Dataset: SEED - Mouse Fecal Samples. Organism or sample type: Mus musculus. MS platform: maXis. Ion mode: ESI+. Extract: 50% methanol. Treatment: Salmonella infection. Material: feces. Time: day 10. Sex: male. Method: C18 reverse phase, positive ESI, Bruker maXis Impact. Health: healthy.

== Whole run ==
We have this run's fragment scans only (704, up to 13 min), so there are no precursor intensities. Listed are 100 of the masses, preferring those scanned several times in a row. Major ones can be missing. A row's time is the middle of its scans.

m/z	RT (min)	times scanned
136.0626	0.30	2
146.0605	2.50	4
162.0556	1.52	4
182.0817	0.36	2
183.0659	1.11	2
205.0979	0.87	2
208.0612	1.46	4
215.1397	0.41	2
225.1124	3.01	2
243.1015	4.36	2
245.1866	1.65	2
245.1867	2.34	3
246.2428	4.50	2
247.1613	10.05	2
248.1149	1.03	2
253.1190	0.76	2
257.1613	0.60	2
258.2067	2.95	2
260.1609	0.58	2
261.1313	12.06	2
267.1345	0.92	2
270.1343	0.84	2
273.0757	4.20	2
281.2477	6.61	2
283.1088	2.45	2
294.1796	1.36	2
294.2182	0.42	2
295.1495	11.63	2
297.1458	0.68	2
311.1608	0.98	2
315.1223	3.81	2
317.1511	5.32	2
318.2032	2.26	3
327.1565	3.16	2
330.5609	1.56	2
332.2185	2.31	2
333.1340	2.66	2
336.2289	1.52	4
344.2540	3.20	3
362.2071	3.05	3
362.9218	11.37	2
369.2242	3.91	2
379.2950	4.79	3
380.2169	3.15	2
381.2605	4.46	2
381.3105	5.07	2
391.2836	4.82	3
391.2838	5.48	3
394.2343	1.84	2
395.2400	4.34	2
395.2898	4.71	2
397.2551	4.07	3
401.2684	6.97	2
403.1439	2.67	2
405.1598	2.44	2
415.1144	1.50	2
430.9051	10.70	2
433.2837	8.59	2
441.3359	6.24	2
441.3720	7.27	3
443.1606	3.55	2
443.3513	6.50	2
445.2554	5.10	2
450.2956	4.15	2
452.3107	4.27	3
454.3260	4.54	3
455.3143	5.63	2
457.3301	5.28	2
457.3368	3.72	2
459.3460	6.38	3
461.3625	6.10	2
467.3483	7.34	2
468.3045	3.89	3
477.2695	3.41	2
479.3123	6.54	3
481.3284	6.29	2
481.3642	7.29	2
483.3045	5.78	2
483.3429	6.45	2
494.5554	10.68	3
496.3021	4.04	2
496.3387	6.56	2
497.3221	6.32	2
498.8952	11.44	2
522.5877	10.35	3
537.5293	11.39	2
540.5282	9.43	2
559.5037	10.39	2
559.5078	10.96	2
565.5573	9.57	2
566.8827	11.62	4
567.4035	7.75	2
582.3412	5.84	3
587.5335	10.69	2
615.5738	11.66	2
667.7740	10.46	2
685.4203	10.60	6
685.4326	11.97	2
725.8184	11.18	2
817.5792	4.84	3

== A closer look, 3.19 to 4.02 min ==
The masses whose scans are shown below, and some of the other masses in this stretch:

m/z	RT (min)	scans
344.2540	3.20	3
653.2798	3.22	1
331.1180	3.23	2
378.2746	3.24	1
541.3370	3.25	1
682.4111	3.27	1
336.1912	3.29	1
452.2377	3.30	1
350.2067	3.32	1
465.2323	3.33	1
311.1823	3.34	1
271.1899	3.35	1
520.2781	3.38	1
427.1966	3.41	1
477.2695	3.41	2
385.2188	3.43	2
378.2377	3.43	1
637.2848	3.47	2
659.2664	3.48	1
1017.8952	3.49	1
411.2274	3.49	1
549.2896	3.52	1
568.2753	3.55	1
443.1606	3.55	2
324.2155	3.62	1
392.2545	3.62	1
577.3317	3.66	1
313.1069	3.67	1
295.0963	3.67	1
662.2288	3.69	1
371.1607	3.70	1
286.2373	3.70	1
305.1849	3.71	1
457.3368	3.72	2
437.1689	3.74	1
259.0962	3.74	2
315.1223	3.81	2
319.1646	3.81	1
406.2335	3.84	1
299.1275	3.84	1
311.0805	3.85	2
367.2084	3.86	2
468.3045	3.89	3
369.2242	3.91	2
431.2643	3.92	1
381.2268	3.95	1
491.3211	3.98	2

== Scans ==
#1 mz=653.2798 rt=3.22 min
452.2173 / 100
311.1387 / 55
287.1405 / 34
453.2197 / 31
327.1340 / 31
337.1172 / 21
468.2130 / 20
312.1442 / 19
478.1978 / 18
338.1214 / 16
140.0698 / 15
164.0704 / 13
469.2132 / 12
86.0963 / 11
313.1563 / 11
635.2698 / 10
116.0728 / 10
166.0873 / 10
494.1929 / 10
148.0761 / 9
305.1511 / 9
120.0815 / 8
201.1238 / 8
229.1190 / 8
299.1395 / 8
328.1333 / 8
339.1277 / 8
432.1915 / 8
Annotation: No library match. Formula: undetermined. Mass differences fit H2O to 635.2698. Low-mass fragments fit 120.0815 C8H10N+, 86.0963 C5H12N+.

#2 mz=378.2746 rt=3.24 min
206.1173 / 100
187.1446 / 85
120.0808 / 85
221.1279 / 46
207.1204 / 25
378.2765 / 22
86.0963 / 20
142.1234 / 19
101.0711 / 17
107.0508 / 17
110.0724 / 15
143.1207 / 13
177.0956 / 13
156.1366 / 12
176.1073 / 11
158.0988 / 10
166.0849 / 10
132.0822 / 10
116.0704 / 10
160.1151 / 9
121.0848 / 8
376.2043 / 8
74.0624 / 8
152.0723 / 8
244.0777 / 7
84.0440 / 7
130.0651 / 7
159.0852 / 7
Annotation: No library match. Tentative formulas, best first: C21H36N3O3+, score 0.51. If right, neutral C21H35N3O3, [M+H]+. Assuming C21H36N3O3+: fragments: 221.1279 C12H17N2O2+, 206.1173 C12H16NO2+, 187.1446 C9H19N2O2+, 176.1073 C11H14NO+, 152.0723 C8H10NO2+, 142.1234 C8H16NO+, 132.0822 C9H10N+, 130.0651 C9H8N+, 120.0808 C8H10N+, 116.0704 C5H10NO2+, 110.0724 C5H8N3+, 107.0508 C7H7O+, 101.0711 C4H9N2O+, 86.0963 C5H12N+, 84.0440 C4H6NO+.

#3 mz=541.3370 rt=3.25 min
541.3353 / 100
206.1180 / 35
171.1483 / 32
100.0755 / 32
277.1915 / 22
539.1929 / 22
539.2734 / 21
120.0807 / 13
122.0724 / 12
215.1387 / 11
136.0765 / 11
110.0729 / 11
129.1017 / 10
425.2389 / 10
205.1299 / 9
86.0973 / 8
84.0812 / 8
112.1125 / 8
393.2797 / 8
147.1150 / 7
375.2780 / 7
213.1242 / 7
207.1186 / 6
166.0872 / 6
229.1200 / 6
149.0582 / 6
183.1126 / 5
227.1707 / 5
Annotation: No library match. Formula: undetermined. Low-mass fragments fit 120.0807 C8H10N+, 112.1125 C7H14N+, 86.0973 C5H12N+, 84.0812 C5H10N+. Possible markers: 120.0807 (phenylalanine immonium), 86.0973 (leucine or isoleucine immonium), 84.0812 (lysine or pipecolate immonium).

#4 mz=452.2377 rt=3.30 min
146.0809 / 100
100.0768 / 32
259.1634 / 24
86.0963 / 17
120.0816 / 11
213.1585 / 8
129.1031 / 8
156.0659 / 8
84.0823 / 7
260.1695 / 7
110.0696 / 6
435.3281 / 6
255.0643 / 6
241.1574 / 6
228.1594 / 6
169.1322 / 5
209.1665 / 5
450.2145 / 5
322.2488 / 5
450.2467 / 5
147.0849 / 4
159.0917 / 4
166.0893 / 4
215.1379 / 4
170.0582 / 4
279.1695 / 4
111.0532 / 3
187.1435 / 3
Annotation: C22H34N3O7+; most likely C22H33N3O7 as [M+H]+. No structure assigned. Class: Carboxylic acids and derivatives.
Annotated peaks:
  86.0963 = C5H12N+
  100.0768 = C5H10NO+
  120.0816 = C8H10N+
  129.1031 = C6H13N2O+
  146.0809 = C6H12NO3+
  156.0659 = C7H10NO3+
  159.0917 = C10H11N2+
  209.1665 = C12H21N2O+
  228.1594 = C12H22NO3+
  322.2488 = C18H32N3O2+ (C4H2O5 lost)

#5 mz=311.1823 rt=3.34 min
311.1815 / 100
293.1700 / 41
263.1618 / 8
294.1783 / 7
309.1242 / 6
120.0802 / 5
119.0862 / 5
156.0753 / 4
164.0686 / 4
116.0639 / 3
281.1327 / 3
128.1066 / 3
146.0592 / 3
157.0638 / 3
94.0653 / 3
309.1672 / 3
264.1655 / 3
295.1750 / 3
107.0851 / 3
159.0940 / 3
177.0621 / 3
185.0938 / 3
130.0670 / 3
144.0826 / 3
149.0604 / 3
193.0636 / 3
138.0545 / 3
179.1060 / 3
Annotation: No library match. Tentative formulas, best first: C12H27N2O7+, score 0.09. Low-mass fragments fit 119.0862 C9H11+, 94.0653 C6H8N+.

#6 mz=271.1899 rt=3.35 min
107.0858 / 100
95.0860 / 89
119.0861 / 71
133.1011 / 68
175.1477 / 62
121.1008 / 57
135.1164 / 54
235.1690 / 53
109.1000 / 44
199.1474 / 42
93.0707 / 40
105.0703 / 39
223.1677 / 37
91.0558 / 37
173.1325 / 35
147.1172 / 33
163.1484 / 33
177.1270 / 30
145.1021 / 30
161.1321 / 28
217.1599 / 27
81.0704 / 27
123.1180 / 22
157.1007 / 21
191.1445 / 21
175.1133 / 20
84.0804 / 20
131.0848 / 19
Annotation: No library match. Formula: undetermined. Mass differences fit 2 H2O to 235.1690, 3 H2O to 217.1599. Low-mass fragments fit 163.1484 C12H19+, 123.1180 C9H15+, 107.0858 C8H11+, 95.0860 C7H11+, 93.0707 C7H9+, 84.0804 C5H10N+, 81.0704 C6H9+. Possible markers: 84.0804 (lysine or pipecolate immonium).

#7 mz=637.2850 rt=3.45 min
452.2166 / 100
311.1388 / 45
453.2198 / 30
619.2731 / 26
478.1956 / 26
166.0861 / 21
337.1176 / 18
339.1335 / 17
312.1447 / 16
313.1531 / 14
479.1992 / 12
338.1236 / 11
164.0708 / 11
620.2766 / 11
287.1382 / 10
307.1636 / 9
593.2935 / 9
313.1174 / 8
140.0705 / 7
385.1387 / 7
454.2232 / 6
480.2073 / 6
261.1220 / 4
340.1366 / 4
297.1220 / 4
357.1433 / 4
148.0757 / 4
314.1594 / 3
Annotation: C33H41N4O9+; most likely C33H40N4O9 as [M+H]+. No structure assigned.
Structure candidates for C33H40N4O9 [M+H]+, most likely first:
  CC1=C(CCC(=O)O)C(=Cc2[nH]c(CC3NC(=O)C(C(O)CO)=C3C)c(C)c2CCC(=O)O)N=C1C=C1NC(=O)C(C)=C1CCO (in silico): 6%
  Cc1c(C=O)[nH]c(Cc2[nH]c3c(c2C)C(=O)C(C(=O)O)C3c2[nH]c(CC3NC(=O)C(CO)C3C)c(C)c2CCC(=O)O)c1CCO (in silico): 4%
  none of these: 90%
Annotated peaks:
  140.0705 = C7H10NO2+
  164.0708 = C9H10NO2+
  166.0861 = C9H12NO2+
  311.1388 = C18H19N2O3+
  338.1236 = C16H20NO7+

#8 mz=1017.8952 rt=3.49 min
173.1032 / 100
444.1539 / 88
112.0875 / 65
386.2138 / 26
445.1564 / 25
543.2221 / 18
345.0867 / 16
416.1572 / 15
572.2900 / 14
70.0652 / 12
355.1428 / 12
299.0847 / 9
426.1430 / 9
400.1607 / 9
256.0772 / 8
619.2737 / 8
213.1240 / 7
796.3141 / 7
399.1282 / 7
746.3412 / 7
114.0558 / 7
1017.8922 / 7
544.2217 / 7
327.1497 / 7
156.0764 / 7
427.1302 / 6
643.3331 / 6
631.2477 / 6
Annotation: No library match. Formula: undetermined. Low-mass fragments fit 114.0558 C5H8NO2+, 70.0652 C4H8N+.

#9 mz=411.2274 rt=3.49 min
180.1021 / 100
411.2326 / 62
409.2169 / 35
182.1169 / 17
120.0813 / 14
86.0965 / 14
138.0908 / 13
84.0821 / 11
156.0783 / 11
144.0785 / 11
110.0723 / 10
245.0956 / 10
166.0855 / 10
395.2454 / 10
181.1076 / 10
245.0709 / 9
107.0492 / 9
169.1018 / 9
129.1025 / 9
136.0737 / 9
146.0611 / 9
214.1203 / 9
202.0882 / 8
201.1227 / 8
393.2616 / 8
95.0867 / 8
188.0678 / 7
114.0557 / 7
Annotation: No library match. Formula: undetermined. Low-mass fragments fit 169.1018 C13H13+, 120.0813 C8H10N+, 114.0557 C5H8NO2+, 95.0867 C7H11+, 86.0965 C5H12N+, 84.0821 C5H10N+.

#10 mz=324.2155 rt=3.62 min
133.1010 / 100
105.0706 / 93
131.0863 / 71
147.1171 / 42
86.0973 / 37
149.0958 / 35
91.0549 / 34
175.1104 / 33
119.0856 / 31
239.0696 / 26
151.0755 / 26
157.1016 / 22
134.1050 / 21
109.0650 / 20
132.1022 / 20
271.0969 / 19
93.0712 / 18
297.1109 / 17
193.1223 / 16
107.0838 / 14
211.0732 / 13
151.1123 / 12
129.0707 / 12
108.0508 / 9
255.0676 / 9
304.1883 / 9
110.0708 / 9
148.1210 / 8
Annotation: Likely JA-L-Ile, CCC=CCC1C(=O)CCC1CC(=O)NC(C(=O)O)C(C)CC or a close isomer (C18H29NO4, [M+H]+).
Annotated peaks:
  86.0973 = C5H12N+
  91.0549 = C7H7+
  93.0712 = C7H9+
  105.0706 = C8H9+
  109.0650 = C7H9O+
  119.0856 = C9H11+
  129.0707 = C10H9+
  131.0863 = C10H11+ (C8H19NO4 lost)
  132.1022 = C6H14NO2+ (C12H16O2 lost)
  133.1010 = C10H13+ (C8H17NO4 lost)
  147.1171 = C11H15+ (C7H15NO4 lost)
  149.0958 = C10H13O+ (C8H17NO3 lost)
  151.0755 = C9H11O2+ (C9H19NO2 lost)
  151.1123 = C10H15O+ (C8H15NO3 lost)
  157.1016 = C12H13+
  193.1223 = C12H17O2+ (C6H13NO2 lost)

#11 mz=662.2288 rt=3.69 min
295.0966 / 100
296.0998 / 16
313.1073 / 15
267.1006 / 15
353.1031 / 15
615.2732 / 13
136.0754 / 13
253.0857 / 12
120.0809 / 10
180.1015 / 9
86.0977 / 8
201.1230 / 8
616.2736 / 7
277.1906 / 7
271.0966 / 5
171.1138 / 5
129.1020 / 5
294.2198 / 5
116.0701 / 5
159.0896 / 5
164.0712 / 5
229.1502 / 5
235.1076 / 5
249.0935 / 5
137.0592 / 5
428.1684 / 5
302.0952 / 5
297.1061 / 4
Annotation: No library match. Formula: undetermined. Low-mass fragments fit 120.0809 C8H10N+, 116.0701 C5H10NO2+, 86.0977 C5H12N+.

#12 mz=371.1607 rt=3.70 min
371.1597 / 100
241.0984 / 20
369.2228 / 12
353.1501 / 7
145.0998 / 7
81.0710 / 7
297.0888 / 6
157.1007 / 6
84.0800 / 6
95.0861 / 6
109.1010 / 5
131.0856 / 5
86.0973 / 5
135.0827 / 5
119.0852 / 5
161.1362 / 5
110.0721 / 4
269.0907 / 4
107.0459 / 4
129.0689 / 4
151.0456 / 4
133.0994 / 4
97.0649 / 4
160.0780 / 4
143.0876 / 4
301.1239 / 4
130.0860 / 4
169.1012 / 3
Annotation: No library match. Formula: undetermined. Mass differences fit H2O to 353.1501. Low-mass fragments fit 131.0856 C10H11+, 95.0861 C7H11+, 86.0973 C5H12N+, 84.0800 C5H10N+, 81.0710 C6H9+. Possible markers: 86.0973 (leucine or isoleucine immonium), 84.0800 (lysine or pipecolate immonium).

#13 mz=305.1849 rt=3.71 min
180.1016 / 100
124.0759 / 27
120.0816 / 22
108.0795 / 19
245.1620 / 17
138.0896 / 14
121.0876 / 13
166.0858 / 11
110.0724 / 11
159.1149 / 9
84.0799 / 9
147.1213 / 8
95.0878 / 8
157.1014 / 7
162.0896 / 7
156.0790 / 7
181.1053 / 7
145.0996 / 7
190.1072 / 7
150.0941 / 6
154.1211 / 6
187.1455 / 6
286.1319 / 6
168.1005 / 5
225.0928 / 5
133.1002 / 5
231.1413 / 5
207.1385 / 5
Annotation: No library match. Tentative formulas, best first: C17H25N2O3+, score 0.35. Low-mass fragments fit 157.1014 C12H13+, 120.0816 C8H10N+, 84.0799 C5H10N+. Possible markers: 120.0816 (phenylalanine immonium).

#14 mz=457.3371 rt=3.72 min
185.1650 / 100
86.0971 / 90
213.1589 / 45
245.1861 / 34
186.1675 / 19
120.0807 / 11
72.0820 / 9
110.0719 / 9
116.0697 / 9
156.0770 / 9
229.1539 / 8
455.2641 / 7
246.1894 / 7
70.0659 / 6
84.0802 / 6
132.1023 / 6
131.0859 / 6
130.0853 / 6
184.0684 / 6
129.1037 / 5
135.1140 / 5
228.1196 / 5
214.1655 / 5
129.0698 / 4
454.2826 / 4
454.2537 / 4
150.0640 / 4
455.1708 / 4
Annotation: C23H45N4O5+; most likely C23H44N4O5 as [M+H]+. No structure assigned.
Annotated peaks:
  70.0659 = C4H8N+
  72.0820 = C4H10N+
  84.0802 = C5H10N+
  86.0971 = C5H12N+
  110.0719 = C5H8N3+
  120.0807 = C8H10N+
  129.0698 = C10H9+
  129.1037 = C6H13N2O+
  131.0859 = C10H11+
  132.1023 = C6H14NO2+
  135.1140 = C5H15N2O2+
  156.0770 = C6H10N3O2+
  185.1650 = C10H21N2O+
  213.1589 = C11H21N2O2+
  229.1539 = C11H21N2O3+
  245.1861 = C12H25N2O3+

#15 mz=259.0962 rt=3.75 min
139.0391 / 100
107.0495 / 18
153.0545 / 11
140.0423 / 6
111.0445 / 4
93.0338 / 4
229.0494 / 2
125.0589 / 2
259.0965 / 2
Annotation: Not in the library, but it fragments like Afzelechin (Oc1ccc(C2Oc3cc(O)cc(O)c3CC2O)cc1) offset by -15.9949 = -O. Ion C15H15O4+, neutral C15H14O4. The scaffold is a hypothesis.
Annotated peaks:
  93.0338 = C6H5O+ (C9H10O3 lost)
  107.0495 = C7H7O+ (C8H8O3 lost)
  111.0445 = C6H7O2+ (C9H8O2 lost)
  139.0391 = C7H7O3+ (C8H8O lost)
  153.0545 = C8H9O3+ (C7H6O lost)
  259.0965 = precursor

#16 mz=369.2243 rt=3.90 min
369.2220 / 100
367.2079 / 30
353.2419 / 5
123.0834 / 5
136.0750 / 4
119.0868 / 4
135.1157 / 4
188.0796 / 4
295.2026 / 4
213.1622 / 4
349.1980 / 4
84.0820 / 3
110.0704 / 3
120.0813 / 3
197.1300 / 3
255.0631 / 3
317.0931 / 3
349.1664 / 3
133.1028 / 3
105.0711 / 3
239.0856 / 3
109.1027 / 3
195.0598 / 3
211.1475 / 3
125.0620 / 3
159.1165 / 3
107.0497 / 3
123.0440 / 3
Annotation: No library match. Formula: undetermined. Low-mass fragments fit 133.1028 C10H13+, 120.0813 C8H10N+, 119.0868 C9H11+, 109.1027 C8H13+, 105.0711 C8H9+, 84.0820 C5H10N+.

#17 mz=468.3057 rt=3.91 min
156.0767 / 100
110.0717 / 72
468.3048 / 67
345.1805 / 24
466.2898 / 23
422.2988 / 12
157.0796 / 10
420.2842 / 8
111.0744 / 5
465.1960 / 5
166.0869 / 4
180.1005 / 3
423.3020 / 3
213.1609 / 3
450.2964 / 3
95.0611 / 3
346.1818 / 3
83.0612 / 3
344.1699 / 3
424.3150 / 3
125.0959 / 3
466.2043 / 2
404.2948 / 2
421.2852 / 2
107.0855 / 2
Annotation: C24H42N3O6+; most likely C24H41N3O6 as [M+H]+. No structure assigned. This scan alone may not settle the call.
Annotated peaks:
  110.0717 = C5H8N3+
  156.0767 = C6H10N3O2+
  420.2842 = C23H38N3O4+ (CH4O2 lost)
  468.3048 = precursor

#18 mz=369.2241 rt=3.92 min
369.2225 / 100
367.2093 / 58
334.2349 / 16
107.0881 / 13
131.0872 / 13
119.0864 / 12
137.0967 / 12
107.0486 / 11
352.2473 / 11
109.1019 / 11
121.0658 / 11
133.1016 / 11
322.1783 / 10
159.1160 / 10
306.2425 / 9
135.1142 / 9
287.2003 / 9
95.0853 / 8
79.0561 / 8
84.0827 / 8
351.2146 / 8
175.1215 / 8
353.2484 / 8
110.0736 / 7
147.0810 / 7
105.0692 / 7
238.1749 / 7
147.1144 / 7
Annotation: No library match. Formula: undetermined. Mass differences fit H2O to 351.2146. Low-mass fragments fit 133.1016 C10H13+, 131.0872 C10H11+, 121.0658 C8H9O+, 119.0864 C9H11+, 109.1019 C8H13+.

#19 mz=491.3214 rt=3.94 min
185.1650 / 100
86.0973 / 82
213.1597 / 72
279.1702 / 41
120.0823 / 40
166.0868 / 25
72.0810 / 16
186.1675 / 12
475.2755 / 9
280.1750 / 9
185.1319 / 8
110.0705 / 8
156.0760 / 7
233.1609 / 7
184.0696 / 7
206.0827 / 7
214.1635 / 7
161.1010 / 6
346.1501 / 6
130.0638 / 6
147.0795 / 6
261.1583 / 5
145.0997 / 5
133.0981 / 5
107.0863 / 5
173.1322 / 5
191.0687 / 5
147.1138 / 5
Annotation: Tentatively CC(C)CC(N)C(=O)NC(CC(C)C)C(=O)NC(C(=O)NC(Cc1ccccc1)C(=O)O)C(C)C or a related isomer (C26H42N4O5, [M+H]+).
Annotated peaks:
  72.0810 = C4H10N+
  86.0973 = C5H12N+
  107.0863 = C8H11+
  110.0705 = C5H8N3+
  120.0823 = C8H10N+
  133.0981 = C5H13N2O2+
  147.1138 = C6H15N2O2+
  156.0760 = C6H10N3O2+
  166.0868 = C9H12NO2+
  173.1322 = C13H17+
  185.1319 = C14H17+
  185.1650 = C10H21N2O+
  206.0827 = C11H12NO3+
  213.1597 = C11H21N2O2+
  233.1609 = C9H21N4O3+
  279.1702 = C15H23N2O3+

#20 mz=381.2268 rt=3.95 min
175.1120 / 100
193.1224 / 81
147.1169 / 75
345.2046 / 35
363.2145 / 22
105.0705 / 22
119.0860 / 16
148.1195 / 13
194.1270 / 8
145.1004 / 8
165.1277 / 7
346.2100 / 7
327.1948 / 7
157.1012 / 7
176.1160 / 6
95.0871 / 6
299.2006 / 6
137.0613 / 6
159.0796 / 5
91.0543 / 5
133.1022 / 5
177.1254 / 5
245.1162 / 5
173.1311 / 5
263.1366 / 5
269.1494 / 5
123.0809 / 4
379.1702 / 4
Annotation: C21H33O6+; most likely C21H32O6 as [M+H]+. No structure assigned.
Annotated peaks:
  91.0543 = C7H7+
  105.0705 = C8H9+
  119.0860 = C9H11+
  123.0809 = C8H11O+
  133.1022 = C10H13+
  137.0613 = C8H9O2+
  145.1004 = C11H13+
  147.1169 = C11H15+
  157.1012 = C12H13+
  165.1277 = C11H17O+
  175.1120 = C12H15O+
  193.1224 = C12H17O2+ (C9H16O4 lost)
  299.2006 = C20H27O2+
  327.1948 = C21H27O3+ (3 H2O lost)
  345.2046 = C21H29O4+ (2 H2O lost)

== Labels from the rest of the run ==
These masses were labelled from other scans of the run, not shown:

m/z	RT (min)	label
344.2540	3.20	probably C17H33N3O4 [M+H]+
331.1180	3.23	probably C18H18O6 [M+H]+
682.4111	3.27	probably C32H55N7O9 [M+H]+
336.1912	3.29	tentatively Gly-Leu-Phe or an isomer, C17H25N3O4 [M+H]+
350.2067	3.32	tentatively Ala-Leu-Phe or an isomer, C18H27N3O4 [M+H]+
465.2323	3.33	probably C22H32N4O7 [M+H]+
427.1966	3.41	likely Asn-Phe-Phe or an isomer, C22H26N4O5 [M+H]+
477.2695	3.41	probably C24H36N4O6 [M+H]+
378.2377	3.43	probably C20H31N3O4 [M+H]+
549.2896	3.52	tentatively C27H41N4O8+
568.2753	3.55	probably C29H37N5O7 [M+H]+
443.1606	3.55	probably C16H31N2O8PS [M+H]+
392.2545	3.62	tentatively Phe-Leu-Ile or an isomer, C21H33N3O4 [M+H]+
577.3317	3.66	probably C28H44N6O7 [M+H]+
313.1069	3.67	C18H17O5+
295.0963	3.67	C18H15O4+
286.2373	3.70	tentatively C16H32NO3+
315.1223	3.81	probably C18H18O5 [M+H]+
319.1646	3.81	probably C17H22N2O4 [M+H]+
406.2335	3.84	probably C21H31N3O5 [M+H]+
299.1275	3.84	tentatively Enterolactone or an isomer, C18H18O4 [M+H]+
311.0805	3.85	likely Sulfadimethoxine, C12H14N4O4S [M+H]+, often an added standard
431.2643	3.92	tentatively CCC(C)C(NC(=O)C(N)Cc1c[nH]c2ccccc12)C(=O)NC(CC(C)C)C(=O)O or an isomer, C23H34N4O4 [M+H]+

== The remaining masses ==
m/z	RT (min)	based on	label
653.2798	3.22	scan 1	unknown
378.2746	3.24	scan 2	unknown
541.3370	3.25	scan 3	unknown
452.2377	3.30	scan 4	probably C22H33N3O7 [M+H]+
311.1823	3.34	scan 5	unknown
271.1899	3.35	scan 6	unknown
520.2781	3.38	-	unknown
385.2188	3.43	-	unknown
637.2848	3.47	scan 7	probably C33H40N4O9 [M+H]+
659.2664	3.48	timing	probably [M+Na]+ of the molecule that gives 637.2848 (C33H40N4O9)
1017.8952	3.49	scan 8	unknown
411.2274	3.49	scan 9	unknown
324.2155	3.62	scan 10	likely JA-L-Ile or an isomer, C18H29NO4 [M+H]+
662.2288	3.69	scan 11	unknown
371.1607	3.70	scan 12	unknown
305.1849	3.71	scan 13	unknown
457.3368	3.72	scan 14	probably C23H44N4O5 [M+H]+
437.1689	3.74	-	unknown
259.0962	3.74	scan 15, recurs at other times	C15H15O4+ (perhaps background, or a peak's tail)
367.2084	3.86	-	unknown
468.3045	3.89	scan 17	probably C24H41N3O6 [M+H]+
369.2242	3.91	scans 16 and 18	unknown
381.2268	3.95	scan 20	probably C21H32O6 [M+H]+
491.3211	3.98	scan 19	tentatively CC(C)CC(N)C(=O)NC(CC(C)C)C(=O)NC(C(=O)NC(Cc1ccccc1)C(=O)O)C(C)C or an isomer, C26H42N4O5 [M+H]+

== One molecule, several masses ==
- At 3.47 min, 2 masses probably come from one molecule, C33H40N4O9: 637.2848 [M+H]+ and 659.2664 [M+Na]+.